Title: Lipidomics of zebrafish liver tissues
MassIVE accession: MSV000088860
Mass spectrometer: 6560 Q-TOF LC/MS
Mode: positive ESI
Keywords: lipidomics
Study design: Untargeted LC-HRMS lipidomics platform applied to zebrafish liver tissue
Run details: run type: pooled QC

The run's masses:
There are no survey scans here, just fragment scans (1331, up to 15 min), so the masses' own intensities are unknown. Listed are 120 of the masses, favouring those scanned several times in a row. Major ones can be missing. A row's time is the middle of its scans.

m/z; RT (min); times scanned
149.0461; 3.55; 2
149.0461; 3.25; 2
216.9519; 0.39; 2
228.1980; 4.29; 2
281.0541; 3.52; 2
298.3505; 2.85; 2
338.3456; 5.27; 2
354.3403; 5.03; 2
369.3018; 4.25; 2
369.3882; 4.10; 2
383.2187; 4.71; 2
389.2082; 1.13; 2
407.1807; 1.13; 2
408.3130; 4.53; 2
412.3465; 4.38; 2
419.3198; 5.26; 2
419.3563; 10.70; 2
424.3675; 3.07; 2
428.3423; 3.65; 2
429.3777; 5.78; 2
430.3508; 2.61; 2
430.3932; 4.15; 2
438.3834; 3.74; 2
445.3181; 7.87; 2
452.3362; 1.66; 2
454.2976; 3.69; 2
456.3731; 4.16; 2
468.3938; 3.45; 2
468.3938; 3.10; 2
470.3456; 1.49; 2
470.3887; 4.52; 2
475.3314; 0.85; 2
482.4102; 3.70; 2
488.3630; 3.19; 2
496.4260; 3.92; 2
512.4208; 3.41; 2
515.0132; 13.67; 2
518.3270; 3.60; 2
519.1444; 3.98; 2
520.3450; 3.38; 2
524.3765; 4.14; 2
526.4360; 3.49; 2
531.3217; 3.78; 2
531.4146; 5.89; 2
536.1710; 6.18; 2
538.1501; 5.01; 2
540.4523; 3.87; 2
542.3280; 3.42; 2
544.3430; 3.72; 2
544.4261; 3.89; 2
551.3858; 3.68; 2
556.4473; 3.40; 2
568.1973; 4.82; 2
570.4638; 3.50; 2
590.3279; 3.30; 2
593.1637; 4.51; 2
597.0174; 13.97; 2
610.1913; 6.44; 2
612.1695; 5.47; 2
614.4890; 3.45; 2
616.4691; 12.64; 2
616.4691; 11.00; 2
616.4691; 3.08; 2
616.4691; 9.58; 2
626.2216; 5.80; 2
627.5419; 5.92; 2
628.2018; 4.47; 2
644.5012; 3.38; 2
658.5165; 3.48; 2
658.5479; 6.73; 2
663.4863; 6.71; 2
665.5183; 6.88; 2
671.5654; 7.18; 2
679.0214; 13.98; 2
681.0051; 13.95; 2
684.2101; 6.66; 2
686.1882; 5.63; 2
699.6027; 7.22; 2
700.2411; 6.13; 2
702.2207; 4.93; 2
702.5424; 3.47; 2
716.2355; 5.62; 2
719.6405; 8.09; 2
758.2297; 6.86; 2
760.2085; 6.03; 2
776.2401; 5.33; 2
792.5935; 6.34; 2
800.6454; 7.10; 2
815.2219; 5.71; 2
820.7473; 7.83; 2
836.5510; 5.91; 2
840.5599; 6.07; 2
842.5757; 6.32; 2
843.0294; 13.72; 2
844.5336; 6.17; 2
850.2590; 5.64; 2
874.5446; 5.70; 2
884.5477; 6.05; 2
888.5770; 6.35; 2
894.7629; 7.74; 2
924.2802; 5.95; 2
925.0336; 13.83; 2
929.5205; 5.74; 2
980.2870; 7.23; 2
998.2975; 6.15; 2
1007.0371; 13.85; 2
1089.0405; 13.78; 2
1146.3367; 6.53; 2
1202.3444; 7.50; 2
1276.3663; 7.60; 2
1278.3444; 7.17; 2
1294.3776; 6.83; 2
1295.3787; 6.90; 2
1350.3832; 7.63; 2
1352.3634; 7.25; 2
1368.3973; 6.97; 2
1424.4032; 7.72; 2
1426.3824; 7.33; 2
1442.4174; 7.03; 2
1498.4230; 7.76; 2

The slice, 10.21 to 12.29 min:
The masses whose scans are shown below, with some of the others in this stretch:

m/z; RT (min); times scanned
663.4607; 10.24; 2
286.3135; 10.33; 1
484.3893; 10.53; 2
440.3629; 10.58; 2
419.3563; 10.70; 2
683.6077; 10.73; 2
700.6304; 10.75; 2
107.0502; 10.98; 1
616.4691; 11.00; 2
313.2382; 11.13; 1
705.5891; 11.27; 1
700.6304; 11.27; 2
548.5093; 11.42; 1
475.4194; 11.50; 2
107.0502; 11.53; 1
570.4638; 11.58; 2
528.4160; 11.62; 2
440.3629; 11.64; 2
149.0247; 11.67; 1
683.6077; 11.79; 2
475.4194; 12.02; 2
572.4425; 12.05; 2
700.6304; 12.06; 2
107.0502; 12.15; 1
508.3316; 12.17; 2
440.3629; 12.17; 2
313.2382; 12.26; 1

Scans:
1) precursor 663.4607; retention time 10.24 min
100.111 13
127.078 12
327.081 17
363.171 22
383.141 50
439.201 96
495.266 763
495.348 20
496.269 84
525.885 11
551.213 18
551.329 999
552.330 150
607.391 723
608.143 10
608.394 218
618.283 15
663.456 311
[M+H]+ of C42H63O4P, probably Tris(2,4-di-tert-butylphenyl)phosphate, CC(C)(C)c1ccc(OP(=O)(Oc2ccc(C(C)(C)C)cc2C(C)(C)C)Oc2ccc(C(C)(C)C)cc2C(C)(C)C)c(C(C)(C)C)c1. (p = 0.87).
Peak formulas, by exact mass: m/z 663.456 C42H64O4P+ precursor; m/z 607.391 C38H56O4P+ (loss of C4H8); m/z 551.329 C34H48O4P+; m/z 495.266 C30H40O4P+; m/z 439.201 C26H32O4P+; m/z 383.141 C22H24O4P+
Structure candidates for C42H63O4P [M+H]+, most likely first: Tris(2,4-di-tert-butylphenyl)phosphate, CC(C)(C)c1ccc(OP(=O)(Oc2ccc(C(C)(C)C)cc2C(C)(C)C)Oc2ccc(C(C)(C)C)cc2C(C)(C)C)c(C(C)(C)C)c1 (87%); not listed (13%)

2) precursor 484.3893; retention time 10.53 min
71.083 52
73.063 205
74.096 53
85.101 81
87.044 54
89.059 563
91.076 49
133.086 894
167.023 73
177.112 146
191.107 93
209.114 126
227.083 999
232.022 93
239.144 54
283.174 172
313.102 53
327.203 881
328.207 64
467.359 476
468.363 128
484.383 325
The ion is C24H54NO8+. (p = 1.00).
Peak formulas, by exact mass: m/z 484.383 C24H54NO8+ precursor; m/z 467.359 C24H51O8+ (loss of NH3); m/z 327.203 C14H31O8+; m/z 283.174 C12H27O7+; m/z 191.107 C12H15O2+; m/z 177.112 C8H17O4+; m/z 133.086 C6H13O3+; m/z 91.076 C4H11O2+; m/z 89.059 C4H9O2+; m/z 87.044 C4H7O2+; m/z 85.101 C6H13+

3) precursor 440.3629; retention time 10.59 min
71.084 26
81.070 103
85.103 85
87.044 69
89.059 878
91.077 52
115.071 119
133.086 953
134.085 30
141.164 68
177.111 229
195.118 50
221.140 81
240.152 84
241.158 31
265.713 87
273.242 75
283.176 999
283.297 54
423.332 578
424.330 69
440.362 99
Tentatively CCCCCCCCCCOCCOCCOCCOCCOCCOCCO or a related isomer (C22H46O7, [M+NH4]+). (p = 0.50).
Peak formulas, by exact mass: m/z 440.362 C22H50NO7+ precursor; m/z 423.332 C22H47O7+ (loss of NH3); m/z 283.176 C12H27O7+; m/z 177.111 C8H17O4+; m/z 141.164 C10H21+; m/z 133.086 C6H13O3+; m/z 89.059 C4H9O2+; m/z 87.044 C4H7O2+; m/z 81.070 C6H9+
Structure candidates for C22H46O7 [M+NH4]+, most likely first: CCCCCCCCCCOCCOCCOCCOCCOCCOCCO (42%); CCCCCCCCC(C)OCCOCCOCCOCCOCCOCCO (in silico) (5%); CCCCCC(CCC)COCCOCCOCCOCCOCCOCCO (5%); not listed (48%)

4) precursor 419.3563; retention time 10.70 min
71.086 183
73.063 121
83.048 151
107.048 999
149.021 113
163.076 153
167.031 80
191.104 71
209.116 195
Best ion formula, uncertain: C27H47O3+. The call may need more than this one scan. (p = 0.59).
Peak formulas, by exact mass: m/z 209.116 C12H17O3+; m/z 163.076 C10H11O2+; m/z 107.048 C7H7O+; m/z 71.086 C5H11+
Structure candidates for C27H46O3 [M+H]+, most likely first: octadecyl 3-(4-hydroxyphenyl)propanoate, CCCCCCCCCCCCCCCCCCOC(=O)CCc1ccc(O)cc1 (17%); not listed (83%)

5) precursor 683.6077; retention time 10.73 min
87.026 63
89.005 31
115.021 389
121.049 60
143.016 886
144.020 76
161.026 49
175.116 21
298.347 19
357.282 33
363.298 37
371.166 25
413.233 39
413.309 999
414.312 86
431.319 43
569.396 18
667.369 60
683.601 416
Tentatively octadecyl 3-(3-octadecoxy-3-oxopropyl)sulfanylpropanoate, CCCCCCCCCCCCCCCCCCOC(=O)CCSCCC(=O)OCCCCCCCCCCCCCCCCCC or a related isomer (C42H82O4S, [M+H]+). (p = 0.61).
Peak formulas, by exact mass: m/z 683.601 C42H83O4S+ precursor; m/z 431.319 C24H47O4S+; m/z 413.309 C24H45O3S+; m/z 161.026 C6H9O3S+; m/z 143.016 C6H7O2S+; m/z 121.049 C4H9O4+; m/z 115.021 C5H7OS+; m/z 87.026 C4H7S+

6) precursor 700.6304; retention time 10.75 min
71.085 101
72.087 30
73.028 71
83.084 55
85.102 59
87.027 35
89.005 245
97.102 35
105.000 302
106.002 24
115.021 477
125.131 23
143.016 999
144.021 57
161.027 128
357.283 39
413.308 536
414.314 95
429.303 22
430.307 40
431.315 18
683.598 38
Best ion formula, uncertain: C42H86NO4S+. (p = 0.58).
Peak formulas, by exact mass: m/z 161.027 C6H9O3S+; m/z 143.016 C6H7O2S+; m/z 115.021 C5H7OS+; m/z 105.000 C3H5O2S+; m/z 89.005 C3H5OS+; m/z 85.102 C6H13+; m/z 83.084 C6H11+; m/z 73.028 C3H5O2+; m/z 71.085 C5H11+

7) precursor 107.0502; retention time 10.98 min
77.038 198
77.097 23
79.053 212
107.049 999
The ion is C7H7O+. Possibly formed in the source. (p = 0.97).
Peak formulas, by exact mass: m/z 107.049 C7H7O+ precursor; m/z 79.053 C6H7+ (loss of CO); m/z 77.038 C6H5+ (loss of CH2O)

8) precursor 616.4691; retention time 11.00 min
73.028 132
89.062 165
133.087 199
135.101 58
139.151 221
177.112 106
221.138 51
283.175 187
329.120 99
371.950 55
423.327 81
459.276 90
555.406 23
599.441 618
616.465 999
Best ion formula, uncertain: C30H66NO11+. A better scan would help confirm this.

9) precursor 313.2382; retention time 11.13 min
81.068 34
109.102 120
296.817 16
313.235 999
Best ion formula, uncertain: C18H33O4+. (p = 0.51).
Peak formulas, by exact mass: m/z 313.235 C18H33O4+ precursor; m/z 109.102 C8H13+

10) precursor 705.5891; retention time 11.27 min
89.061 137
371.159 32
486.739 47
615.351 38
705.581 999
Best ion formula, uncertain: C42H82NaO4S+. This ion alone may not settle the call.

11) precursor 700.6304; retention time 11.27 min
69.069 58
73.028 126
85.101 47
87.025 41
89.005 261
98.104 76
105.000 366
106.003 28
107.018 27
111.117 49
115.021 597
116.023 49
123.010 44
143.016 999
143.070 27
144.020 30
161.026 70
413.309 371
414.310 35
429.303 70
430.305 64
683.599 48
Best ion formula, uncertain: C42H86NO4S+. (p = 0.58).
Peak formulas, by exact mass: m/z 683.599 C42H83O4S+ (loss of NH3); m/z 161.026 C6H9O3S+; m/z 143.016 C6H7O2S+; m/z 115.021 C5H7OS+; m/z 111.117 C8H15+; m/z 105.000 C3H5O2S+; m/z 89.005 C3H5OS+; m/z 85.101 C6H13+; m/z 73.028 C3H5O2+; m/z 69.069 C5H9+

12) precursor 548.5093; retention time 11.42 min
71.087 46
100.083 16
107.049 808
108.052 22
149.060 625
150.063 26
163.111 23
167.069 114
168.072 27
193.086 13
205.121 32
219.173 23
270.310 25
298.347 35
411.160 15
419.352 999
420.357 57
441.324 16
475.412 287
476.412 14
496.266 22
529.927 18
Likely Irganox 1076, CCCCCCCCCCCCCCCCCCOC(=O)CCc1cc(C(C)(C)C)c(O)c(C(C)(C)C)c1 or a close isomer (C35H62O3, [M+NH4]+). (p = 0.72).
Peak formulas, by exact mass: m/z 475.412 C31H55O3+ (loss of C4H11N); m/z 419.352 C27H47O3+; m/z 167.069 C9H11O3+; m/z 149.060 C9H9O2+; m/z 107.049 C7H7O+; m/z 71.087 C5H11+

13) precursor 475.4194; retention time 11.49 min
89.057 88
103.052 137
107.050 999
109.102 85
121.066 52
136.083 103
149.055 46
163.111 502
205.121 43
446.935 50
Ion C31H55O3+, likely [M+H]+ of C31H54O3; structure open. A better scan would help confirm this. (p = 0.93).
Peak formulas, by exact mass: m/z 205.121 C13H17O2+; m/z 163.111 C11H15O+; m/z 121.066 C8H9O+; m/z 109.102 C8H13+; m/z 107.050 C7H7O+
Structure candidates for C31H54O3 [M+H]+, most likely first: CCCCCCCCCCCCCCCCCCCCCCOC(=O)CCc1ccc(O)cc1 (in silico) (13%); octadecyl 3-(3-tert-butyl-4-hydroxyphenyl)propanoate, CCCCCCCCCCCCCCCCCCOC(=O)CCc1ccc(O)c(C(C)(C)C)c1 (5%); not listed (82%)

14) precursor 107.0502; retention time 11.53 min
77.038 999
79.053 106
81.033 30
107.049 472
The ion is C7H7O+. (p = 1.00).
Peak formulas, by exact mass: m/z 107.049 C7H7O+ precursor; m/z 77.038 C6H5+ (loss of CH2O)

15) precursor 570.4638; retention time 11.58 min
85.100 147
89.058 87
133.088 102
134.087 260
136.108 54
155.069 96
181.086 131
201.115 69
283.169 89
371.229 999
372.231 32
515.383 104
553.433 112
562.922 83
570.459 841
Ion C29H64NO9+, likely [M+NH4]+ of C29H60O9; structure open. (p = 0.90). Class: Organooxygen compounds. A better scan would help confirm this.
Peak formulas, by exact mass: m/z 570.459 C29H64NO9+ precursor; m/z 553.433 C29H61O9+ (loss of NH3); m/z 371.229 C16H35O9+; m/z 181.086 C10H13O3+; m/z 85.100 C6H13+
Structure candidates for C29H60O9 [M+NH4]+, most likely first: CCCCCCCCCCCC(C)OCCOCCOCCOCCOCCOCCOCCOCCO (23%); CCCCCCCCCCCCCOCCOCCOCCOCCOCCOCCOCCOCCO (13%); CCCCCCCCCCC(CC)OCCOCCOCCOCCOCCOCCOCCOCCO (in silico) (3%); CCCCCCC(CCCCCC)OCCOCCOCCOCCOCCOCCOCCOCCO (in silico) (3%); not listed (58%)

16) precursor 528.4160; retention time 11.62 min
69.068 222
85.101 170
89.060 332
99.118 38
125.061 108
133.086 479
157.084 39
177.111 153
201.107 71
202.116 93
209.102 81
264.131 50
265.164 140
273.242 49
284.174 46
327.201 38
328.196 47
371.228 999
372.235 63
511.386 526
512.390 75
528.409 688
Tentatively CCCCCCCCCCOCCOCCOCCOCCOCCOCCOCCOCCO or a related isomer (C26H54O9, [M+NH4]+). (p = 0.57).
Peak formulas, by exact mass: m/z 528.409 C26H58NO9+ precursor; m/z 511.386 C26H55O9+ (loss of NH3); m/z 371.228 C16H35O9+; m/z 328.196 C13H30NO8+; m/z 273.242 C16H33O3+; m/z 265.164 C12H25O6+; m/z 209.102 C8H17O6+; m/z 177.111 C8H17O4+; m/z 133.086 C6H13O3+; m/z 89.060 C4H9O2+; m/z 85.101 C6H13+

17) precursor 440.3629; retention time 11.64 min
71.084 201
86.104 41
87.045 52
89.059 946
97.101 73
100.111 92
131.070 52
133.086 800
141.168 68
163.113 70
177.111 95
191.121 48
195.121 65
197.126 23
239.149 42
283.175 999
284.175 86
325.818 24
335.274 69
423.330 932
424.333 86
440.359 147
Tentatively CCCCCCCCCCOCCOCCOCCOCCOCCOCCO or a related isomer (C22H46O7, [M+NH4]+). (p = 0.51). Class: Organooxygen compounds.
Peak formulas, by exact mass: m/z 440.359 C22H50NO7+ precursor; m/z 423.330 C22H47O7+ (loss of NH3); m/z 283.175 C12H27O7+; m/z 239.149 C10H23O6+; m/z 177.111 C8H17O4+; m/z 133.086 C6H13O3+; m/z 131.070 C6H11O3+; m/z 97.101 C7H13+; m/z 89.059 C4H9O2+; m/z 87.045 C4H7O2+
Structure candidates for C22H46O7 [M+NH4]+, most likely first: CCCCCCCCCCOCCOCCOCCOCCOCCOCCO (42%); CCCCCCCCC(C)OCCOCCOCCOCCOCCOCCO (in silico) (5%); CCCCCC(CCC)COCCOCCOCCOCCOCCOCCO (5%); not listed (48%)

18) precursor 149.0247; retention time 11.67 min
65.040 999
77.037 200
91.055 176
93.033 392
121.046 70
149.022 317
The ion is C8H5O3+. (p = 1.00).
Peak formulas, by exact mass: m/z 149.022 C8H5O3+ precursor; m/z 93.033 C6H5O+ (loss of C2O2); m/z 65.040 C5H5+ (loss of C3O3)

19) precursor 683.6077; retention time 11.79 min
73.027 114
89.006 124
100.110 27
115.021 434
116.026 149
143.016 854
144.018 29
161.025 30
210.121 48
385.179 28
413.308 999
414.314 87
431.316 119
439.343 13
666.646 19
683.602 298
Tentatively octadecyl 3-(3-octadecoxy-3-oxopropyl)sulfanylpropanoate, CCCCCCCCCCCCCCCCCCOC(=O)CCSCCC(=O)OCCCCCCCCCCCCCCCCCC or a related isomer (C42H82O4S, [M+H]+). (p = 0.61).
Peak formulas, by exact mass: m/z 683.602 C42H83O4S+ precursor; m/z 431.316 C24H47O4S+; m/z 413.308 C24H45O3S+; m/z 143.016 C6H7O2S+; m/z 115.021 C5H7OS+; m/z 89.006 C3H5OS+; m/z 73.027 C3H5O2+

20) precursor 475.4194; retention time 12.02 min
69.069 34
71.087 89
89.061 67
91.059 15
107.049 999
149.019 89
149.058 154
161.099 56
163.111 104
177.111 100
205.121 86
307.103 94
Tentatively octadecyl 3-(3-tert-butyl-4-hydroxyphenyl)propanoate, CCCCCCCCCCCCCCCCCCOC(=O)CCc1ccc(O)c(C(C)(C)C)c1 or a related isomer (C31H54O3, [M+H]+). A better scan would help confirm this. (p = 0.51).
Peak formulas, by exact mass: m/z 205.121 C13H17O2+; m/z 163.111 C11H15O+; m/z 107.049 C7H7O+
Structure candidates for C31H54O3 [M+H]+, most likely first: octadecyl 3-(3-tert-butyl-4-hydroxyphenyl)propanoate, CCCCCCCCCCCCCCCCCCOC(=O)CCc1ccc(O)c(C(C)(C)C)c1 (31%); tetradecyl 3-(3,5-ditert-butyl-4-hydroxyphenyl)propanoate, CCCCCCCCCCCCCCOC(=O)CCc1cc(C(C)(C)C)c(O)c(C(C)(C)C)c1 (4%); not listed (65%)

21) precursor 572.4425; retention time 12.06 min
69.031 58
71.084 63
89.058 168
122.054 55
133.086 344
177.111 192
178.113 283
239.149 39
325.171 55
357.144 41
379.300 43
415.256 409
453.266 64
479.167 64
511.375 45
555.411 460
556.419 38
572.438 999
Ion C28H62NO10+, likely [M+NH4]+ of C28H58O10; structure open. (p = 0.92). Class: Organooxygen compounds. A better scan would help confirm this.
Peak formulas, by exact mass: m/z 572.438 C28H62NO10+ precursor; m/z 555.411 C28H59O10+ (loss of NH3); m/z 415.256 C18H39O10+; m/z 239.149 C10H23O6+; m/z 177.111 C8H17O4+; m/z 133.086 C6H13O3+
Structure candidates for C28H58O10 [M+NH4]+, most likely first: CCCCCCCCCCOCCOCCOCCOCCOCCOCCOCCOCCOCCO (48%); not listed (52%)

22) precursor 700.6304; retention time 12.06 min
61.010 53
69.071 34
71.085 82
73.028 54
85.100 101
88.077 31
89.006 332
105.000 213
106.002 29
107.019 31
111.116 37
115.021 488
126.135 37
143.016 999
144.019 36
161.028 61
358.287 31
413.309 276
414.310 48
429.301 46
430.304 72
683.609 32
Best ion formula, uncertain: C42H86NO4S+. (p = 0.58).
Peak formulas, by exact mass: m/z 143.016 C6H7O2S+; m/z 115.021 C5H7OS+; m/z 105.000 C3H5O2S+; m/z 89.006 C3H5OS+; m/z 85.100 C6H13+; m/z 73.028 C3H5O2+; m/z 71.085 C5H11+; m/z 61.010 C2H5S+

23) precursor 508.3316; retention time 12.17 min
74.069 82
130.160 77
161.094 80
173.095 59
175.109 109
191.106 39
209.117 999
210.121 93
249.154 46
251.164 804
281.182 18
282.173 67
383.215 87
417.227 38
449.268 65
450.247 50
Ion C28H46NO7+, likely [M+NH4]+ of C28H42O7; structure open. (p = 0.92). Class: Benzene and substituted derivatives. A better scan would help confirm this.
Peak formulas, by exact mass: m/z 450.247 C24H36NO7+ (loss of C4H10); m/z 251.164 C15H23O3+; m/z 209.117 C12H17O3+; m/z 173.095 C12H13O+
Structure candidates for C28H42O7 [M+NH4]+, most likely first: COCC(C)OCC(O)COc1ccc(C(C)(C)c2ccc(OCC(O)COC(C)C)cc2)cc1 (in silico) (14%); not listed (86%)

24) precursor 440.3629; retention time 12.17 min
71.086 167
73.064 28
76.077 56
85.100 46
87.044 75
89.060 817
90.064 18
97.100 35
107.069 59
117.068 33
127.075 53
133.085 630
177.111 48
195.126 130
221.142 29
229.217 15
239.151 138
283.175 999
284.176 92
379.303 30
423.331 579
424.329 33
Tentatively CCCCCCCCCCOCCOCCOCCOCCOCCOCCO or a related isomer (C22H46O7, [M+NH4]+). (p = 0.51).
Peak formulas, by exact mass: m/z 423.331 C22H47O7+ (loss of NH3); m/z 283.175 C12H27O7+; m/z 195.126 C11H17NO2+•; m/z 133.085 C6H13O3+; m/z 127.075 C7H11O2+; m/z 89.060 C4H9O2+; m/z 87.044 C4H7O2+; m/z 85.100 C6H13+; m/z 71.086 C5H11+
Structure candidates for C22H46O7 [M+NH4]+, most likely first: CCCCCCCCCCOCCOCCOCCOCCOCCOCCO (42%); CCCCCCCCC(C)OCCOCCOCCOCCOCCOCCO (in silico) (5%); CCCCCC(CCC)COCCOCCOCCOCCOCCOCCO (5%); not listed (48%)

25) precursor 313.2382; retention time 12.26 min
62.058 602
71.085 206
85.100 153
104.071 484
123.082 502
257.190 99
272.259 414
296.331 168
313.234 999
Small ions: 104.071 C4H10NO2+, 71.085 C5H11+.

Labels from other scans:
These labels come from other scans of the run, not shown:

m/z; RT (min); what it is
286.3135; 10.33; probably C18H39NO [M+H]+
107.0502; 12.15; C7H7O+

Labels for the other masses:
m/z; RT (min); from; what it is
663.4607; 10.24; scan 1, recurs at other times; likely Tris(2,4-di-tert-butylphenyl)phosphate, C42H63O4P [M+H]+, usually a lab contaminant (perhaps background, or a peak's tail)
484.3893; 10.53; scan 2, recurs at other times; C24H54NO8+ (perhaps background, or a peak's tail)
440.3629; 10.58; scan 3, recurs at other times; tentatively CCCCCCCCCCOCCOCCOCCOCCOCCOCCO or an isomer, C22H46O7 [M+NH4]+, usually a lab contaminant (perhaps background, or a peak's tail)
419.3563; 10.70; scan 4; tentatively C27H47O3+
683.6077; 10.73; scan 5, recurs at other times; tentatively octadecyl 3-(3-octadecoxy-3-oxopropyl)sulfanylpropanoate or an isomer, C42H82O4S [M+H]+, usually a lab contaminant (perhaps background, or a peak's tail)
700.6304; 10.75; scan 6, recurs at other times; tentatively C42H86NO4S+ (perhaps background, or a peak's tail)
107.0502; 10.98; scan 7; C7H7O+
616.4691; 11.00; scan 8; tentatively C30H66NO11+
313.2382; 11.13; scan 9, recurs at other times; tentatively C18H33O4+ (perhaps background, or a peak's tail)
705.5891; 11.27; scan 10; tentatively C42H82NaO4S+
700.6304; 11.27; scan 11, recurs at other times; tentatively C42H86NO4S+ (perhaps background, or a peak's tail)
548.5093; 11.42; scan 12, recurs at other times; likely Irganox 1076 or an isomer, C35H62O3 [M+NH4]+, usually a lab contaminant (perhaps background, or a peak's tail)
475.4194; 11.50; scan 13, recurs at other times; probably C31H54O3 [M+H]+ (perhaps background, or a peak's tail)
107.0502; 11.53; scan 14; C7H7O+
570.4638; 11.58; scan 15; probably C29H60O9 [M+NH4]+
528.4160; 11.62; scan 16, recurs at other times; tentatively CCCCCCCCCCOCCOCCOCCOCCOCCOCCOCCOCCO or an isomer, C26H54O9 [M+NH4]+, usually a lab contaminant (perhaps background, or a peak's tail)
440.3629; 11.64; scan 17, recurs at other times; tentatively CCCCCCCCCCOCCOCCOCCOCCOCCOCCO or an isomer, C22H46O7 [M+NH4]+, usually a lab contaminant (perhaps background, or a peak's tail)
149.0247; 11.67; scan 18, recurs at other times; C8H5O3+ (perhaps background, or a peak's tail)
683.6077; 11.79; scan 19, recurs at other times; tentatively octadecyl 3-(3-octadecoxy-3-oxopropyl)sulfanylpropanoate or an isomer, C42H82O4S [M+H]+, usually a lab contaminant (perhaps background, or a peak's tail)
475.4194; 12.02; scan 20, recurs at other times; tentatively octadecyl 3-(3-tert-butyl-4-hydroxyphenyl)propanoate or an isomer, C31H54O3 [M+H]+, usually a lab contaminant (perhaps background, or a peak's tail)
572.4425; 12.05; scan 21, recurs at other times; probably C28H58O10 [M+NH4]+ (perhaps background, or a peak's tail)
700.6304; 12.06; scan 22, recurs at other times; tentatively C42H86NO4S+ (perhaps background, or a peak's tail)
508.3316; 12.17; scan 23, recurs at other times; probably C28H42O7 [M+NH4]+ (perhaps background, or a peak's tail)
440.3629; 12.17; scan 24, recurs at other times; tentatively CCCCCCCCCCOCCOCCOCCOCCOCCOCCO or an isomer, C22H46O7 [M+NH4]+, usually a lab contaminant (perhaps background, or a peak's tail)
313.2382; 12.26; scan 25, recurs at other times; not assigned (perhaps background, or a peak's tail)